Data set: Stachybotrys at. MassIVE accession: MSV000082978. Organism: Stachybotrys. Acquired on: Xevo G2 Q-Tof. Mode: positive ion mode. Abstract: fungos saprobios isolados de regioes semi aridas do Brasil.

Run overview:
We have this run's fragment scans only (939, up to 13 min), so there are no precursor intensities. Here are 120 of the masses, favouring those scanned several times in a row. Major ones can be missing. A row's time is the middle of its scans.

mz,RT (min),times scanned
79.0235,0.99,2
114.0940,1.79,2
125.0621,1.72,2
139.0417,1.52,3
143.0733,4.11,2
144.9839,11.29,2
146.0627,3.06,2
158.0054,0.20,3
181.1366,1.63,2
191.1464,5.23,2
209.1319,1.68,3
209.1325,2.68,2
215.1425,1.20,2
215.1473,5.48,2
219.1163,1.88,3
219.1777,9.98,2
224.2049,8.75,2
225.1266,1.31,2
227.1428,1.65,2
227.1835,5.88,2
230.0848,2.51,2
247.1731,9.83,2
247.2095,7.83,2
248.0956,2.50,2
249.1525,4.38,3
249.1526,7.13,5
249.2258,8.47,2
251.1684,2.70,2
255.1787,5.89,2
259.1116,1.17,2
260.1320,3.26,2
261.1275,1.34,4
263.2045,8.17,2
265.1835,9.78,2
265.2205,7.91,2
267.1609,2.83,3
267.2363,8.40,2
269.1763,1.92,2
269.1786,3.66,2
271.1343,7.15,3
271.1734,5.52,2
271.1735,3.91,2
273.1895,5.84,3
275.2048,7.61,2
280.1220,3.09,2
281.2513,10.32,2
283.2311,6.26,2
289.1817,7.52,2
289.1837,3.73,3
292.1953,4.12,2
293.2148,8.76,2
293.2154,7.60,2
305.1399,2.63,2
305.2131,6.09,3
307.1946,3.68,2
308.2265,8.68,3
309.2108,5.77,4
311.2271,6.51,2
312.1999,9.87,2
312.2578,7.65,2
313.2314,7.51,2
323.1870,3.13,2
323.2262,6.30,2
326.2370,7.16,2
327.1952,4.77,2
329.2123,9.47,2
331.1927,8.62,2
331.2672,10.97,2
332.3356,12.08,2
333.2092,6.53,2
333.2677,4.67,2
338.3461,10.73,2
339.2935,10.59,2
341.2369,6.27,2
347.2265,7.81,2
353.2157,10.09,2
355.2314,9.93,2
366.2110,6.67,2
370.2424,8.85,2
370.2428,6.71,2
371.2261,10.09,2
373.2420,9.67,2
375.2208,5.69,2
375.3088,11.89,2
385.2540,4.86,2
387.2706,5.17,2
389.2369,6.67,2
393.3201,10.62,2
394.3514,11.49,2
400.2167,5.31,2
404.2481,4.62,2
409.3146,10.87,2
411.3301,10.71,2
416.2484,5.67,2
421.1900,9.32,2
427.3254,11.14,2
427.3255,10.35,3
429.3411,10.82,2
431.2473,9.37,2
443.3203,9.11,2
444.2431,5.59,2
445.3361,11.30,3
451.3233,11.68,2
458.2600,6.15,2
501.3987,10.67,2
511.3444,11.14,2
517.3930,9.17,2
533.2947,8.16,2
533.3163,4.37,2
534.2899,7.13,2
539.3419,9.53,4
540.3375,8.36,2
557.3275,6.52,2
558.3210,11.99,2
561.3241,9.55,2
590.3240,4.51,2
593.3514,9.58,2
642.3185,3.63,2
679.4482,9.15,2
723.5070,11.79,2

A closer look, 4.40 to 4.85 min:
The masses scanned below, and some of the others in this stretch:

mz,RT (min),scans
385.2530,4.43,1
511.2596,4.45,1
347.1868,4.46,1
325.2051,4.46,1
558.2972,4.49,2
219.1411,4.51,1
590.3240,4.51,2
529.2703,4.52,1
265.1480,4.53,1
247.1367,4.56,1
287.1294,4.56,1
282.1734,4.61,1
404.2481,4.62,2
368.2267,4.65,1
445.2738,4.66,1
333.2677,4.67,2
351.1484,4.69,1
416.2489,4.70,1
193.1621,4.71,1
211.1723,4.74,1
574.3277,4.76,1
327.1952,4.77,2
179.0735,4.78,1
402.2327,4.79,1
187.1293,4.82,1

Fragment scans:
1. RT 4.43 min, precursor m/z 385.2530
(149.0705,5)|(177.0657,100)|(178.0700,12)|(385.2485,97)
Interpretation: Ion C23H33N2O3+, likely [M+H]+ of C23H32N2O3; structure open. (p = 0.99).
Ranked candidates for C23H32N2O3 [M+H]+:
  CC1CCC2C(C)(C)C(O)CCC2(C)C12Cc1c(O)cc3c(c1O2)C(N)=NC3: 0.13
  CC1CCC2C(C)(C)C(O)CCC2(C)C12Cc1c(O)cc3c(c1O2)CNC3=N: 0.05
  not listed: 0.82
Peak formulas, by exact mass:
  149.0705 C8H9N2O+
  177.0657 C9H9N2O2+
  385.2485 C23H33N2O3+ precursor

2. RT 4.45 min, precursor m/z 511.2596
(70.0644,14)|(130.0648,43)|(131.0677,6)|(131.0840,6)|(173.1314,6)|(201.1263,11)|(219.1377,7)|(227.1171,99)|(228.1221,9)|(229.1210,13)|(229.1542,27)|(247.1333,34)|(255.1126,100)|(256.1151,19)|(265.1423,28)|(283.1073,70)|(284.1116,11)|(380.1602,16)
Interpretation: Ion C27H35N4O6+, likely [M+H]+ of C27H34N4O6; structure open. (p = 0.92).
Peak formulas, by exact mass:
  70.0644 C4H8N+
  130.0648 C9H8N+
  173.1314 C13H17+
  201.1263 C14H17O+
  219.1377 C14H19O2+
  227.1171 C14H15N2O+
  229.1542 C11H21N2O3+
  247.1333 C15H19O3+
  255.1126 C15H15N2O2+
  283.1073 C16H15N2O3+
  380.1602 C21H22N3O4+

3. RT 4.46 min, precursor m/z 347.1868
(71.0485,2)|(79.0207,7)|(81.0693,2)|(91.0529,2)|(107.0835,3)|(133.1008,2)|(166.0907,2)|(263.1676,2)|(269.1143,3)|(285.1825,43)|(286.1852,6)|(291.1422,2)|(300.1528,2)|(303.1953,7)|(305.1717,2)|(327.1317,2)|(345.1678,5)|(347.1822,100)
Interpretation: Ion C18H28NaO5+, likely [M+Na]+ of C18H28O5; structure open. Another ion of the same compound would help confirm this. (p = 0.77).
Peak formulas, by exact mass:
  71.0485 C4H7O+
  81.0693 C6H9+
  285.1825 C17H26NaO2+
  347.1822 C18H28NaO5+ precursor

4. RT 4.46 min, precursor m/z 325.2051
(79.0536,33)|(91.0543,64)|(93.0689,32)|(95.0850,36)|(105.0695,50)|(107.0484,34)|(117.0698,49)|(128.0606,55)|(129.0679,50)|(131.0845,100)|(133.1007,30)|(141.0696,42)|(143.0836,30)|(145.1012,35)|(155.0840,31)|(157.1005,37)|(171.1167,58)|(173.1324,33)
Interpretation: Elutes with scan 3, and together they fit one molecule, C18H28O5, as [M+Na]+ there and [M+H]+ here. So this ion is probably C18H29O5+.
Peak formulas, by exact mass:
  79.0536 C6H7+
  91.0543 C7H7+
  93.0689 C7H9+
  95.0850 C7H11+
  105.0695 C8H9+
  107.0484 C7H7O+
  117.0698 C9H9+
  131.0845 C10H11+
  133.1007 C10H13+
  141.0696 C11H9+
  145.1012 C11H13+
  157.1005 C12H13+
  171.1167 C13H15+
  173.1324 C13H17+

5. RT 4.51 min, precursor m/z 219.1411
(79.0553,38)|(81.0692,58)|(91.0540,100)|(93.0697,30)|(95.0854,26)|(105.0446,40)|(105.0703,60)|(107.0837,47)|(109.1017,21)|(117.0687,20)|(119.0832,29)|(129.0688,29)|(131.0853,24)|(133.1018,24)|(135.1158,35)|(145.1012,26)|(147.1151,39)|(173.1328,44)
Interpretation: Best ion formula, uncertain: C14H19O2+. This spectrum alone may not be enough to confirm it. (p = 0.66).
Peak formulas, by exact mass:
  81.0692 C6H9+
  91.0540 C7H7+
  93.0697 C7H9+
  95.0854 C7H11+
  105.0703 C8H9+
  109.1017 C8H13+
  117.0687 C9H9+
  129.0688 C10H9+
  131.0853 C10H11+
  133.1018 C10H13+
  135.1158 C10H15+
  145.1012 C11H13+
  173.1328 C13H17+

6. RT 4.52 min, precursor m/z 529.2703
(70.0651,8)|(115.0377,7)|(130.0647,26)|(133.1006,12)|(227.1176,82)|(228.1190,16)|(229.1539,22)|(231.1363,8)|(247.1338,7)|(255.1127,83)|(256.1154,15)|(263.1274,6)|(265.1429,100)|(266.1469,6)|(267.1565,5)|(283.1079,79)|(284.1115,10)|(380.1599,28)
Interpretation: Best ion formula, uncertain: C27H37N4O7+. Another ion of the same compound would help confirm this. (p = 0.52).
Peak formulas, by exact mass:
  70.0651 C4H8N+
  130.0647 C9H8N+
  133.1006 C10H13+
  227.1176 C14H15N2O+
  229.1539 C11H21N2O3+
  247.1338 C15H19O3+
  255.1127 C15H15N2O2+
  283.1079 C16H15N2O3+
  380.1599 C21H22N3O4+

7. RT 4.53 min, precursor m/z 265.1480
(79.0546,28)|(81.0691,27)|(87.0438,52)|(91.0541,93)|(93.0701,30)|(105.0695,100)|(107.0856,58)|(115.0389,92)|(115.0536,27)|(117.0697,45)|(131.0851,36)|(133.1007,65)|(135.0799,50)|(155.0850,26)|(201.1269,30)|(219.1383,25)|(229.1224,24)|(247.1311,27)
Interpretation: Ion formula C15H21O4+; adduct and structure open. (p = 1.00).
Peak formulas, by exact mass:
  79.0546 C6H7+
  81.0691 C6H9+
  87.0438 C4H7O2+
  91.0541 C7H7+
  93.0701 C7H9+
  105.0695 C8H9+
  107.0856 C8H11+
  115.0389 C5H7O3+
  115.0536 C9H7+
  117.0697 C9H9+
  131.0851 C10H11+
  133.1007 C10H13+
  135.0799 C9H11O+
  155.0850 C12H11+
  201.1269 C14H17O+
  219.1383 C14H19O2+
  229.1224 C15H17O2+
  247.1311 C15H19O3+

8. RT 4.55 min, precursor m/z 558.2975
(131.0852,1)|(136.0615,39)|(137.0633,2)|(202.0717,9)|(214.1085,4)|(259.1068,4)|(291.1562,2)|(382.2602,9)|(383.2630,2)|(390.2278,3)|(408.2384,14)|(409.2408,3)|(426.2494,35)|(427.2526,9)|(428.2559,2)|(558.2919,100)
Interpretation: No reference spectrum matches. No confident formula. Neutral losses: C5H8O4 to 426.2494, C6H8O6 to 382.2602.

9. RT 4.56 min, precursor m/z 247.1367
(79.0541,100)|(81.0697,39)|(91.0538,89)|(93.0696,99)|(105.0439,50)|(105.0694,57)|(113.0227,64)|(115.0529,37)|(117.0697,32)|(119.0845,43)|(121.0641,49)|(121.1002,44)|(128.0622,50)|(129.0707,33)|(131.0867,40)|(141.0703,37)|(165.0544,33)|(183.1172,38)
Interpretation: Formula only (level 4): ion C15H19O3+; adduct uncertain.
Peak formulas, by exact mass:
  79.0541 C6H7+
  81.0697 C6H9+
  91.0538 C7H7+
  93.0696 C7H9+
  105.0694 C8H9+
  113.0227 C5H5O3+
  115.0529 C9H7+
  117.0697 C9H9+
  119.0845 C9H11+
  121.0641 C8H9O+
  121.1002 C9H13+
  128.0622 C10H8+•
  129.0707 C10H9+
  141.0703 C11H9+
  165.0544 C9H9O3+
  183.1172 C14H15+

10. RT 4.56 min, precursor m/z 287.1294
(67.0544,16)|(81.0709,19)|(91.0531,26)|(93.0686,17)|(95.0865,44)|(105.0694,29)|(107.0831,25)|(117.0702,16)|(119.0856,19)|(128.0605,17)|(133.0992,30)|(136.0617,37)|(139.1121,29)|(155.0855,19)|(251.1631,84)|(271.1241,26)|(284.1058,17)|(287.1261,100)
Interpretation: Best ion formula, uncertain: C15H20NaO4+. Another ion of the same compound would help confirm this. (p = 0.73).
Peak formulas, by exact mass:
  67.0544 C5H7+
  91.0531 C7H7+
  93.0686 C7H9+
  105.0694 C8H9+
  117.0702 C9H9+
  119.0856 C9H11+
  139.1121 C9H15O+
  155.0855 C12H11+
  287.1261 C15H20NaO4+ precursor

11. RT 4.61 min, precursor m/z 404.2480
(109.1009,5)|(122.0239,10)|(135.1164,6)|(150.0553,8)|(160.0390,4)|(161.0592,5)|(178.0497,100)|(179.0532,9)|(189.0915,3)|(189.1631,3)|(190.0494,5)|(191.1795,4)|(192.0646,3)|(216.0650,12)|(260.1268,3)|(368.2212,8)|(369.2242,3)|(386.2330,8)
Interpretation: Tentatively Chartarutine A, CC(=CCc1c(O)cc2c(c1O)CNC2=O)CCC=C(C)CCC(O)C(C)(C)O or a related isomer (C23H33NO5, [M+H]+). (p = 0.51).
Ranked candidates for C23H33NO5 [M+H]+:
  Chartarutine A, CC(=CCc1c(O)cc2c(c1O)CNC2=O)CCC=C(C)CCC(O)C(C)(C)O: 0.15
  CC(=CCCC1(C)Oc2c(c(O)cc3c2CNC3=O)CC1O)CCCC(C)(C)O: 0.07
  not listed: 0.78
Peak formulas, by exact mass:
  109.1009 C8H13+
  122.0239 C6H4NO2+
  135.1164 C10H15+
  150.0553 C8H8NO2+
  160.0390 C9H6NO2+
  161.0592 C10H9O2+
  178.0497 C9H8NO3+
  190.0494 C10H8NO3+
  216.0650 C12H10NO3+
  368.2212 C23H30NO3+
  386.2330 C23H32NO4+

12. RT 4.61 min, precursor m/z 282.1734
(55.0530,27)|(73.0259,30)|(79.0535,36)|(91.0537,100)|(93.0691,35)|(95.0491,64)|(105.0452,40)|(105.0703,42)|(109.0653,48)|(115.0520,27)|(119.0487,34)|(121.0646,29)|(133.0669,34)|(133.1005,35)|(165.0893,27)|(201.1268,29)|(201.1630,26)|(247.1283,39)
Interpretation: Ion formula C15H24NO4+; adduct and structure open. (p = 1.00).
Peak formulas, by exact mass:
  55.0530 C4H7+
  79.0535 C6H7+
  91.0537 C7H7+
  93.0691 C7H9+
  95.0491 C6H7O+
  105.0703 C8H9+
  109.0653 C7H9O+
  119.0487 C8H7O+
  121.0646 C8H9O+
  133.1005 C10H13+
  201.1268 C14H17O+

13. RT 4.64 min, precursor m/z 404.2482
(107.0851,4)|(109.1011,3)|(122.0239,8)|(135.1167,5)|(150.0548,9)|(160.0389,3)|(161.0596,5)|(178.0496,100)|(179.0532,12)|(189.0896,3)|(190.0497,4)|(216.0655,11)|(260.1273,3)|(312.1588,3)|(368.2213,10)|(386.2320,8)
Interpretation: Tentatively Chartarutine A, CC(=CCc1c(O)cc2c(c1O)CNC2=O)CCC=C(C)CCC(O)C(C)(C)O or a related isomer (C23H33NO5, [M+H]+). (p = 0.50).
Ranked candidates for C23H33NO5 [M+H]+:
  Chartarutine A, CC(=CCc1c(O)cc2c(c1O)CNC2=O)CCC=C(C)CCC(O)C(C)(C)O: 0.14
  CC(=CCCC1(C)Oc2c(c(O)cc3c2CNC3=O)CC1O)CCCC(C)(C)O: 0.07
  not listed: 0.79
Peak formulas, by exact mass:
  122.0239 C6H4NO2+
  135.1167 C10H15+
  150.0548 C8H8NO2+
  161.0596 C10H9O2+
  178.0496 C9H8NO3+
  190.0497 C10H8NO3+
  216.0655 C12H10NO3+
  368.2213 C23H30NO3+
  386.2320 C23H32NO4+

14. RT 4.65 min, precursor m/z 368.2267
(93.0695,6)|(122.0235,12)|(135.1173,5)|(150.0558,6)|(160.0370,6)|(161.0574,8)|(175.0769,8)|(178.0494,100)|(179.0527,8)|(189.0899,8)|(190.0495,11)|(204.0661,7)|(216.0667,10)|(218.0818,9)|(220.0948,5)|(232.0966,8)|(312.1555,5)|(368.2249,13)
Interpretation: Comes out with scan 11, and together they fit one molecule, C23H33NO5, as [M+H]+ there and [M+H-2H2O]+ here. So this ion is probably C23H30NO3+.
Peak formulas, by exact mass:
  93.0695 C7H9+
  122.0235 C6H4NO2+
  135.1173 C10H15+
  178.0494 C9H8NO3+
  189.0899 C12H13O2+
  190.0495 C10H8NO3+
  204.0661 C11H10NO3+
  218.0818 C12H12NO3+
  220.0948 C12H14NO3+
  232.0966 C13H14NO3+
  368.2249 C23H30NO3+ precursor

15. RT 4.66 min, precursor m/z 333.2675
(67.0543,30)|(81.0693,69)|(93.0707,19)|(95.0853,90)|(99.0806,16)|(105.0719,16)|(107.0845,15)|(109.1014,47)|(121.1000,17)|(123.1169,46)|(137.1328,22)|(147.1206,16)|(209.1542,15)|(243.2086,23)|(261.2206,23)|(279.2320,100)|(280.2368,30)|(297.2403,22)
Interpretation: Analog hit: 13,14-dihydro Prostaglandin F1-alpha | CCCCCC(O)CCC1C(O)CC(O)C1CCCCCCC(=O)O | [M+H]+ | delta -26.0157 | -C2H2. Formula C18H36O5, [M+H]+. Suggests C2H2 fewer. The link is tentative.
Peak formulas, by exact mass:
  67.0543 C5H7+
  81.0693 C6H9+
  93.0707 C7H9+
  95.0853 C7H11+
  99.0806 C6H11O+
  107.0845 C8H11+
  109.1014 C8H13+
  121.1000 C9H13+
  123.1169 C9H15+
  137.1328 C10H17+
  261.2206 C18H29O+
  279.2320 C18H31O2+

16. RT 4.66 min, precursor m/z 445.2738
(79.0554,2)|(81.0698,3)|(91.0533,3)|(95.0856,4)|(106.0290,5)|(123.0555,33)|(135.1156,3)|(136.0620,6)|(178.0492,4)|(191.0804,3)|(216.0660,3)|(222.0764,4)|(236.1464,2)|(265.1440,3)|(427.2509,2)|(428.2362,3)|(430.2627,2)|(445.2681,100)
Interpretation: Ion formula C25H37N2O5+; adduct and structure open. Another ion of the same compound would help confirm this. (p = 0.91).
Peak formulas, by exact mass:
  81.0698 C6H9+
  91.0533 C7H7+
  95.0856 C7H11+
  106.0290 C6H4NO+
  123.0555 C6H7N2O+
  135.1156 C10H15+
  136.0620 C7H8N2O+•
  178.0492 C9H8NO3+
  191.0804 C10H11N2O2+
  216.0660 C12H10NO3+
  222.0764 C11H12NO4+
  265.1440 C15H21O4+
  445.2681 C25H37N2O5+ precursor

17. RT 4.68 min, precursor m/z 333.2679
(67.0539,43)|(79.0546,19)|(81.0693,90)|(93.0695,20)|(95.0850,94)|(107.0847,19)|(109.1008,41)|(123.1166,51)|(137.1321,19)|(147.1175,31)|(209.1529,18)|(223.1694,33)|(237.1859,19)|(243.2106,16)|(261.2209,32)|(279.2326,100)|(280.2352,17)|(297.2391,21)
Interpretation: Level 3: related to the [M+H]+ ion of 13,14-dihydro Prostaglandin F1-alpha, CCCCCC(O)CCC1C(O)CC(O)C1CCCCCCC(=O)O, with -C2H2 (-26.0157 Da). That gives C18H36O5 ([M+H]+). Suggests C2H2 fewer. The formula is firmer than the structure.
Peak formulas, by exact mass:
  67.0539 C5H7+
  79.0546 C6H7+
  81.0693 C6H9+
  93.0695 C7H9+
  95.0850 C7H11+
  107.0847 C8H11+
  109.1008 C8H13+
  123.1166 C9H15+
  137.1321 C10H17+
  147.1175 C11H15+
  243.2106 C18H27+
  261.2209 C18H29O+
  279.2326 C18H31O2+

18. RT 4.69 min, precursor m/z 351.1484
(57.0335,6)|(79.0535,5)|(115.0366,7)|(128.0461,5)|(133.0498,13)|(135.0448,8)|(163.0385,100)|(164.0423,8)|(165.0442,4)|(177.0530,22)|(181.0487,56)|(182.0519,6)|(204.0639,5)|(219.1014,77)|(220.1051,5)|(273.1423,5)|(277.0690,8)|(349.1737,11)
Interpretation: Best ion formula, uncertain: C18H23O7+. (p = 0.51).
Peak formulas, by exact mass:
  57.0335 C3H5O+
  79.0535 C6H7+
  133.0498 C5H9O4+
  135.0448 C8H7O2+
  163.0385 C9H7O3+
  181.0487 C9H9O4+
  219.1014 C13H15O3+
  277.0690 C14H13O6+

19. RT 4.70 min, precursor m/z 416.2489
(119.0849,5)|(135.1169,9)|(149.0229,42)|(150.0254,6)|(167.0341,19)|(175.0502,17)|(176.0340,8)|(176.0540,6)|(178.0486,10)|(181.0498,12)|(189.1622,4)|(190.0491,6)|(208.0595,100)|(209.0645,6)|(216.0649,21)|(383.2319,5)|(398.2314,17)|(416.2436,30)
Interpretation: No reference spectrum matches. No confident formula. Small ions: 135.1169 C10H15+, 119.0849 C9H11+.

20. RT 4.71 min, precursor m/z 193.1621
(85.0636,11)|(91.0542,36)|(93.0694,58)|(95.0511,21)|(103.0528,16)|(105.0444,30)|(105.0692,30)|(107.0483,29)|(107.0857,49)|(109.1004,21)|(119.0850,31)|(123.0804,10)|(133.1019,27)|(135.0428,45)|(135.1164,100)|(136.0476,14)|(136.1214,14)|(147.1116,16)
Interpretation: Ion formula C13H21O+; adduct and structure open. (p = 0.99).
Peak formulas, by exact mass:
  85.0636 C5H9O+
  91.0542 C7H7+
  93.0694 C7H9+
  105.0692 C8H9+
  107.0483 C7H7O+
  107.0857 C8H11+
  109.1004 C8H13+
  119.0850 C9H11+
  123.0804 C8H11O+
  133.1019 C10H13+
  135.1164 C10H15+

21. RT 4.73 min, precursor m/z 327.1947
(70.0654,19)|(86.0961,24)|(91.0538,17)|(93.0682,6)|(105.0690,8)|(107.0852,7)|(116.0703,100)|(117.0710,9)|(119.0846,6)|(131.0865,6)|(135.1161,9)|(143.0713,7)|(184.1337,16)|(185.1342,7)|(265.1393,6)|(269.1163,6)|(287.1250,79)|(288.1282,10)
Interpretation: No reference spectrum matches. No confident formula. Small ions: 135.1161 C10H15+, 116.0703 C5H10NO2+, 107.0852 C8H11+, 105.0690 C8H9+, 91.0538 C7H7+, 86.0961 C5H12N+, 70.0654 C4H8N+.

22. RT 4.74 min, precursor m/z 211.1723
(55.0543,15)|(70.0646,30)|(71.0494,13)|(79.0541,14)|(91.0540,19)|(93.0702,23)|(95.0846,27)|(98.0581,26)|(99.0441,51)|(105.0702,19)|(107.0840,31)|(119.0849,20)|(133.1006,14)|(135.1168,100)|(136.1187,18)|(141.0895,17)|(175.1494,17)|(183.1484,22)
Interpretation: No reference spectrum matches. No confident formula. Neutral losses: 2 H2O to 175.1494.

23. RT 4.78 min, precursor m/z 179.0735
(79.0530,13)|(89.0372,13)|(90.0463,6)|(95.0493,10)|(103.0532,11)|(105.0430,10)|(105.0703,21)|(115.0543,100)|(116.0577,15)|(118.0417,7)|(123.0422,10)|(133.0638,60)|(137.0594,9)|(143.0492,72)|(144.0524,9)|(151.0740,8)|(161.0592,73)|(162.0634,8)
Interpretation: Ion C10H11O3+, likely [M+H]+ of C10H10O3; structure open. (p = 0.84).
Ranked candidates for C10H10O3 [M+H]+:
  Osmundacetone, CC(=O)C=Cc1ccc(O)c(O)c1: 0.14
  not listed: 0.86
Peak formulas, by exact mass:
  79.0530 C6H7+
  95.0493 C6H7O+
  103.0532 C8H7+
  105.0703 C8H9+
  115.0543 C9H7+
  133.0638 C9H9O+
  137.0594 C8H9O2+
  143.0492 C10H7O+
  151.0740 C9H11O2+
  161.0592 C10H9O2+

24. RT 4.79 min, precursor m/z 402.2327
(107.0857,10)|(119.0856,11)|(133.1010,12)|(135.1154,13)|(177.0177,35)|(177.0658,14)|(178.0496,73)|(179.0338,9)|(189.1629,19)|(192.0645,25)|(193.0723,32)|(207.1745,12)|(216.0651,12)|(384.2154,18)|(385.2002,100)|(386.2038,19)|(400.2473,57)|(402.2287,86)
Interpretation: Ion C23H32NO5+, likely [M+H]+ of C23H31NO5; structure open. (p = 0.96).
Peak formulas, by exact mass:
  107.0857 C8H11+
  119.0856 C9H11+
  133.1010 C10H13+
  177.0177 C9H5O4+
  178.0496 C9H8NO3+
  179.0338 C9H7O4+
  189.1629 C14H21+
  192.0645 C10H10NO3+
  193.0723 C10H11NO3+•
  207.1745 C14H23O+
  216.0651 C12H10NO3+
  384.2154 C23H30NO4+
  385.2002 C23H29O5+
  402.2287 C23H32NO5+ precursor

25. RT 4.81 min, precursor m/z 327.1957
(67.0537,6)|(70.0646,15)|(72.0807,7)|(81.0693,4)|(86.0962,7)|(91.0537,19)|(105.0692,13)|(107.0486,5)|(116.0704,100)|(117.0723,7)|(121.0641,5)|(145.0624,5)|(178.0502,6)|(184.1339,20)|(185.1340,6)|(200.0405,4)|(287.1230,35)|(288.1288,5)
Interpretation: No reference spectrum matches. No confident formula. Small ions: 116.0704 C5H10NO2+, 105.0692 C8H9+, 91.0537 C7H7+, 86.0962 C5H12N+, 72.0807 C4H10N+, 70.0646 C4H8N+, 67.0537 C5H7+.

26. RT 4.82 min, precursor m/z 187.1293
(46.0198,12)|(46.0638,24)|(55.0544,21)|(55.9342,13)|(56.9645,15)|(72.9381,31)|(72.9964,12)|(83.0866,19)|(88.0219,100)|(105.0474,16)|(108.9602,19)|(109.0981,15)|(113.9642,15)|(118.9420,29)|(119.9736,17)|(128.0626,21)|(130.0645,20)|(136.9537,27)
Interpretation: Best ion formula, uncertain: C9H19N2S+. This spectrum alone may not be enough to confirm it. Some main peaks are unassigned, so the spectrum may be mixed.

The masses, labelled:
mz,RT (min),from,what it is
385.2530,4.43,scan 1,probably C23H32N2O3 [M+H]+
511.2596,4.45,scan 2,probably C27H34N4O6 [M+H]+
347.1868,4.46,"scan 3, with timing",probably [M+Na]+ of the molecule that gives 325.2051 (C18H28O5)
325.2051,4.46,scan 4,probably C18H28O5 [M+H]+
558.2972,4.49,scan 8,unassigned
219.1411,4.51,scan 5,tentatively C14H19O2+
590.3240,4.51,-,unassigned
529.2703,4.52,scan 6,tentatively C27H37N4O7+
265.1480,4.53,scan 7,C15H21O4+
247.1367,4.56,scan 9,C15H19O3+
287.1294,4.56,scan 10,tentatively C15H20NaO4+
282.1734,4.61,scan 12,C15H24NO4+
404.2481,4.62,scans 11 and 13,"tentatively Chartarutine A or an isomer, C23H33NO5 [M+H]+"
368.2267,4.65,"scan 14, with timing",probably [M+H-2H2O]+ of the molecule that gives 404.2481 (tentatively Chartarutine A or an isomer)
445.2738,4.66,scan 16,probably C25H37N2O5+
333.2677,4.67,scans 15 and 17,probably C18H36O5 [M+H]+
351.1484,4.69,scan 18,tentatively C18H23O7+
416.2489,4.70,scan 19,unassigned
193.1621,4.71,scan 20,C13H21O+
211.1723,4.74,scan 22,unassigned
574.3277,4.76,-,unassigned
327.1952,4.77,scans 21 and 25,unassigned
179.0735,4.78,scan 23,probably C10H10O3 [M+H]+
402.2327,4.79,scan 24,probably C23H31NO5 [M+H]+
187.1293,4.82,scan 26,tentatively C9H19N2S+ (the spectrum may be mixed)

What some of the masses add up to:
- At 4.46 min, 2 masses probably come from one molecule, C18H28O5: 325.2051 [M+H]+ and 347.1868 [M+Na]+.
- At 4.62 min, 2 masses probably come from one molecule, tentatively Chartarutine A or an isomer (C23H33NO5): 404.2481 [M+H]+ and 368.2267 [M+H-2H2O]+.